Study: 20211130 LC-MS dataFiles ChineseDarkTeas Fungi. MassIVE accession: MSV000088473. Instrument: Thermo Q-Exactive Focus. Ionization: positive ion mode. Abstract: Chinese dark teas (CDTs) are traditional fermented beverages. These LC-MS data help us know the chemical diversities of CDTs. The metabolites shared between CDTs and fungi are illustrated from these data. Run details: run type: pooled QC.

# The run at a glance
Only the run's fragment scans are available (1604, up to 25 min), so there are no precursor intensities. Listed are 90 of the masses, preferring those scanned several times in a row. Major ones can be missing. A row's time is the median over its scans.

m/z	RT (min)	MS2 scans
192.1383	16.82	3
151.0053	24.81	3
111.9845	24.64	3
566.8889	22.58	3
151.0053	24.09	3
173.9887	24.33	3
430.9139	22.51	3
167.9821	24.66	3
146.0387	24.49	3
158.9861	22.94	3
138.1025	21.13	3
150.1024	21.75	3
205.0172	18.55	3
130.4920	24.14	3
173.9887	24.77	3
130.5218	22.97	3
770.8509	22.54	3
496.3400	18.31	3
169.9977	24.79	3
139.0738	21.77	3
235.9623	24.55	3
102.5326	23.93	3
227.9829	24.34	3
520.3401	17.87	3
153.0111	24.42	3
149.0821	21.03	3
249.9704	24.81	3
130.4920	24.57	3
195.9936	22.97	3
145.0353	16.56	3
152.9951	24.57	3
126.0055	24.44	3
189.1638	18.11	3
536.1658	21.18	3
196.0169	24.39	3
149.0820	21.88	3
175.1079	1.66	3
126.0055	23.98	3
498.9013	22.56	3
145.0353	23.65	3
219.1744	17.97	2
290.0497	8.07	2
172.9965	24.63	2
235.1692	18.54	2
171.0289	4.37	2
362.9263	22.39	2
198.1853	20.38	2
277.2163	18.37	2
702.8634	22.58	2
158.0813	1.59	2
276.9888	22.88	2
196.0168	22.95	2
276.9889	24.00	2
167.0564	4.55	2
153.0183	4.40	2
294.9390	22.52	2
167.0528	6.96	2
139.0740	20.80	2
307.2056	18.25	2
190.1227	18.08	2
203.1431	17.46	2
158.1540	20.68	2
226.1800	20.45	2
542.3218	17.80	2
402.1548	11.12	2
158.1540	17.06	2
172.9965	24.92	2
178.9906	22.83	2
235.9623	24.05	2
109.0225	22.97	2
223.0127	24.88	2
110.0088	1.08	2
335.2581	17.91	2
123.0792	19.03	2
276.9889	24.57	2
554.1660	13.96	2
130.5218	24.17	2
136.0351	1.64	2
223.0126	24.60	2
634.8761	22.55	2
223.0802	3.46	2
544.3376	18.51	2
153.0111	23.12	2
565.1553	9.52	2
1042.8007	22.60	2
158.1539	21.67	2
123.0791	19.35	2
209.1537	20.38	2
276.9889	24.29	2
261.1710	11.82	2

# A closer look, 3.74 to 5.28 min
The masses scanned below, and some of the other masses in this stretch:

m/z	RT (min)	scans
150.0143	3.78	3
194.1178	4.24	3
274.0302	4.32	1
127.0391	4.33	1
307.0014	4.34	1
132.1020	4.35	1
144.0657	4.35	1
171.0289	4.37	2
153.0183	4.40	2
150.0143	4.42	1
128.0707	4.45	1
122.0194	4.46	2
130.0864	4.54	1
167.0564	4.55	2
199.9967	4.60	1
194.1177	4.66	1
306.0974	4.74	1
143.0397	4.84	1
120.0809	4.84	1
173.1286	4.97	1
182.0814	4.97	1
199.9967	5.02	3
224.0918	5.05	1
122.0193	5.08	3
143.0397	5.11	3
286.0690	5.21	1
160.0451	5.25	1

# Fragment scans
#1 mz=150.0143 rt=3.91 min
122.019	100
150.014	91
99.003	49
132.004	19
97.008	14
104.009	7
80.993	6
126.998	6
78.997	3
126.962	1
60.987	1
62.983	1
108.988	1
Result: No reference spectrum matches. Formula: undetermined. Losses from the precursor: H2O to 132.004, CO to 122.019.

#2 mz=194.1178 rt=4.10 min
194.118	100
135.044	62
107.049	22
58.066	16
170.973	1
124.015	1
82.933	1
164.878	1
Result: Likely formula C11H16NO2 ([M]+, ion C11H16NO2+).
Chance of each structure for C11H16NO2 [M]+: (4-carboxyphenyl)methyl-trimethylazanium, C[N+](C)(C)Cc1ccc(C(=O)O)cc1 0.52; (3-carboxyphenyl)methyl-trimethylazanium, C[N+](C)(C)Cc1cccc(C(=O)O)c1 0.06; other 0.42
Peak formulas, by exact mass: 58.066 C3H8N+; 107.049 C7H7O+ loss of C4H9NO; 135.044 C8H7O2+ loss of C3H9N; 194.118 precursor

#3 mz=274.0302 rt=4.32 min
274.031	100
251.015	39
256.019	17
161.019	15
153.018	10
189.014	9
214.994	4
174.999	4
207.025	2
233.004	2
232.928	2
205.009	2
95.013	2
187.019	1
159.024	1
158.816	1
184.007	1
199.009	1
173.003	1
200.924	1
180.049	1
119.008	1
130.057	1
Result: Probably not a sample metabolite as such: calcium adduct ion, CaC8H14N2O4S+.

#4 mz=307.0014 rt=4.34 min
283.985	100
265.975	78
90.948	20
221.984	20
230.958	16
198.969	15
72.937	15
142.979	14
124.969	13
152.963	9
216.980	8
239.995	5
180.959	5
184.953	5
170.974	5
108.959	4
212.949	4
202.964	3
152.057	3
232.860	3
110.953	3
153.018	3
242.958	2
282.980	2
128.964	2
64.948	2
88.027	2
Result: Likely inorganic or metal-containing ion.

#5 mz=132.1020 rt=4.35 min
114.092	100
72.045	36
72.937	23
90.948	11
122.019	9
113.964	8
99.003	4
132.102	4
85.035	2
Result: [M+H]+ of C6H13NO2; a weak lead is 4-hydroxy-N,N-dimethylbutanamide, CN(C)C(=O)CCCO or something close to it.
Peak formulas, by exact mass: 72.045 C3H6NO+ loss of C3H8O; 114.092 C6H12NO+ loss of H2O; 132.102 precursor

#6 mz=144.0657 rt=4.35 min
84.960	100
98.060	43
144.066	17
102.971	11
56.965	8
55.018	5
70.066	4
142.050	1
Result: Composition C6H10NO3+; not identified further. Some main peaks are unassigned, so the spectrum may be mixed.

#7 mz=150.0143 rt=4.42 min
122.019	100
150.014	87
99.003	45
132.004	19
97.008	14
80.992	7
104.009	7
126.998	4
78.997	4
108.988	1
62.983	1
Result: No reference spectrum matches. Formula: undetermined. Losses from the precursor: H2O to 132.004, CO to 122.019.

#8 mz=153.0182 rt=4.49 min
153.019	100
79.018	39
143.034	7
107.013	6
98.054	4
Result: Likely formula C7H4O4 ([M+H]+, ion C7H5O4+).
Peak formulas, by exact mass: 79.018 C5H3O+ loss of C2H2O3; 153.019 precursor

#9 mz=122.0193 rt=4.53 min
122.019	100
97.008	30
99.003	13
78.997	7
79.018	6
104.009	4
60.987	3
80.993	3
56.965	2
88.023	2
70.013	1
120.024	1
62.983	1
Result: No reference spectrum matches. Formula: undetermined. Losses from the precursor: H2O to 104.009.

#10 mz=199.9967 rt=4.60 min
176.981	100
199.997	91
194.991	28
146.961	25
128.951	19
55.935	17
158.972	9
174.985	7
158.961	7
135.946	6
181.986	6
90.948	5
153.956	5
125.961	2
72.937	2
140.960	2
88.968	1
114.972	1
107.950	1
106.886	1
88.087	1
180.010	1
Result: Likely inorganic or metal-containing ion.

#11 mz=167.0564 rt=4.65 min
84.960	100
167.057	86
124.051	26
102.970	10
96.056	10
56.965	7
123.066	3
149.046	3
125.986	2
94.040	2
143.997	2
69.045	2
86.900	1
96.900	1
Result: Likely formula C6H6N4O2 ([M+H]+, ion C6H7N4O2+).

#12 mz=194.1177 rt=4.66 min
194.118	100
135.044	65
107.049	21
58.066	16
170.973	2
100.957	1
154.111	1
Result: Likely formula C11H16NO2 ([M]+, ion C11H16NO2+).
Chance of each structure for C11H16NO2 [M]+: (4-carboxyphenyl)methyl-trimethylazanium, C[N+](C)(C)Cc1ccc(C(=O)O)cc1 0.52; (3-carboxyphenyl)methyl-trimethylazanium, C[N+](C)(C)Cc1cccc(C(=O)O)c1 0.06; other 0.42
Peak formulas, by exact mass: 58.066 C3H8N+; 107.049 C7H7O+ loss of C4H9NO; 135.044 C8H7O2+ loss of C3H9N; 194.118 precursor

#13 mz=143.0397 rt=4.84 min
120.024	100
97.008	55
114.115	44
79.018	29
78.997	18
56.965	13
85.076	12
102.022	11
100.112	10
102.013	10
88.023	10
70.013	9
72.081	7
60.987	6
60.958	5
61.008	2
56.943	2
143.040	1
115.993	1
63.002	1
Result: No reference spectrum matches. Formula: undetermined.

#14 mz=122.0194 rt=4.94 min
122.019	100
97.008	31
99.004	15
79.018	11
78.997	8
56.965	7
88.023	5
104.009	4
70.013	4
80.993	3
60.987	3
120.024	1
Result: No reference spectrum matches. Formula: undetermined. Losses from the precursor: H2O to 104.009.

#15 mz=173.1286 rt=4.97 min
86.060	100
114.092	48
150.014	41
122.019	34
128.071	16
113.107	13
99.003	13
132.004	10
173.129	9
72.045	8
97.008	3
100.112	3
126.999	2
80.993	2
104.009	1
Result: Tentatively 4-acetamido-N,N-dimethylbutanamide, CC(=O)NCCCC(=O)N(C)C (C8H16N2O2, [M+H]+). Likely class: Carboxylic acids and derivatives.
Chance of each structure for C8H16N2O2 [M+H]+: 4-acetamido-N,N-dimethylbutanamide, CC(=O)NCCCC(=O)N(C)C 0.50; CCNC(=O)CCCNC(C)=O (in silico) 0.08; other 0.42
Peak formulas, by exact mass: 72.045 C3H6NO+; 86.060 C4H8NO+ loss of C4H9NO; 113.107 C6H13N2+ loss of C2H4O2; 114.092 C6H12NO+ loss of C2H5NO; 128.071 C6H10NO2+ loss of C2H7N; 173.129 precursor

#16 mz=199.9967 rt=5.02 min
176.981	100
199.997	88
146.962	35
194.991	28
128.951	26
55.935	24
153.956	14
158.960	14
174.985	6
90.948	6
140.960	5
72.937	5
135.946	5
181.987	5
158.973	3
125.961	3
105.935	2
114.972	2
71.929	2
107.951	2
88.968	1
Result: Likely inorganic or metal-containing ion.

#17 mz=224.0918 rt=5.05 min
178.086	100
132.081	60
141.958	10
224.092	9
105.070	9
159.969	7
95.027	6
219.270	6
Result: Tentatively 2-(carboxymethylamino)-3-phenylpropanoic acid, O=C(O)CNC(Cc1ccccc1)C(=O)O (C11H13NO4, [M+H]+).
Chance of each structure for C11H13NO4 [M+H]+: 2-(carboxymethylamino)-3-phenylpropanoic acid, O=C(O)CNC(Cc1ccccc1)C(=O)O 0.52; other 0.48
Peak formulas, by exact mass: 105.070 C8H9+; 132.081 C9H10N+ loss of C2H4O4; 178.086 C10H12NO2+ loss of CH2O2; 224.092 precursor

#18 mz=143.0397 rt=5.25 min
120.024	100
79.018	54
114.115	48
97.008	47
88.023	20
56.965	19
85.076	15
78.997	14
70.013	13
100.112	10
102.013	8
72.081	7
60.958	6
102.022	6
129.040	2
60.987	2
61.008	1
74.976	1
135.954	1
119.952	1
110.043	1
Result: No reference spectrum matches. Formula: undetermined.

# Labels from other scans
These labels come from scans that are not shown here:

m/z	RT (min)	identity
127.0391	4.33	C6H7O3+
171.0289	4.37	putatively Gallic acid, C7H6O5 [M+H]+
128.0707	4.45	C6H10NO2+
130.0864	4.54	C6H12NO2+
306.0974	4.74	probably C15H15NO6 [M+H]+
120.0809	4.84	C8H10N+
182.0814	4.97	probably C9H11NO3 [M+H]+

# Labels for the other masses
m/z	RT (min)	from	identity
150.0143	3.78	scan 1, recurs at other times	no label (perhaps background, or a peak's tail)
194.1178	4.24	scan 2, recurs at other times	probably C11H16NO2 [M]+ (perhaps background, or a peak's tail)
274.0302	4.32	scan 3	probably a calcium adduct ion
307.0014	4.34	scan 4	probably an inorganic or metal-containing ion
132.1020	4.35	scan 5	tentatively 4-hydroxy-N,N-dimethylbutanamide or an isomer, C6H13NO2 [M+H]+
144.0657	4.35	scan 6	probably C6H10NO3+ (the spectrum may be mixed)
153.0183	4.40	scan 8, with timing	probably [M+H-H2O]+ of the molecule that gives 171.0289 (putatively Gallic acid)
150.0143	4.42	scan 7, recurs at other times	no label (perhaps background, or a peak's tail)
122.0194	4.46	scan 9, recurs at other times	no label (perhaps background, or a peak's tail)
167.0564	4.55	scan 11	probably C6H6N4O2 [M+H]+
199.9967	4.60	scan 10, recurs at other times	probably an inorganic or metal-containing ion (perhaps background, or a peak's tail)
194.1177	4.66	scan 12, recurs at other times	probably C11H16NO2 [M]+ (perhaps background, or a peak's tail)
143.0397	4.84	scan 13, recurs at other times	no label (perhaps background, or a peak's tail)
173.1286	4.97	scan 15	tentatively 4-acetamido-N,N-dimethylbutanamide, C8H16N2O2 [M+H]+
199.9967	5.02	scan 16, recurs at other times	probably an inorganic or metal-containing ion (perhaps background, or a peak's tail)
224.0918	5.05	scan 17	tentatively 2-(carboxymethylamino)-3-phenylpropanoic acid, C11H13NO4 [M+H]+
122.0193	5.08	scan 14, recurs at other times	no label (perhaps background, or a peak's tail)
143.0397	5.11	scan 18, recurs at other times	no label (perhaps background, or a peak's tail)
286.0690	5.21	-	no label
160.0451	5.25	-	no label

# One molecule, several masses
- At 4.37 min, 2 masses probably come from one molecule, putatively Gallic acid (C7H6O5): 171.0289 [M+H]+ and 153.0183 [M+H-H2O]+.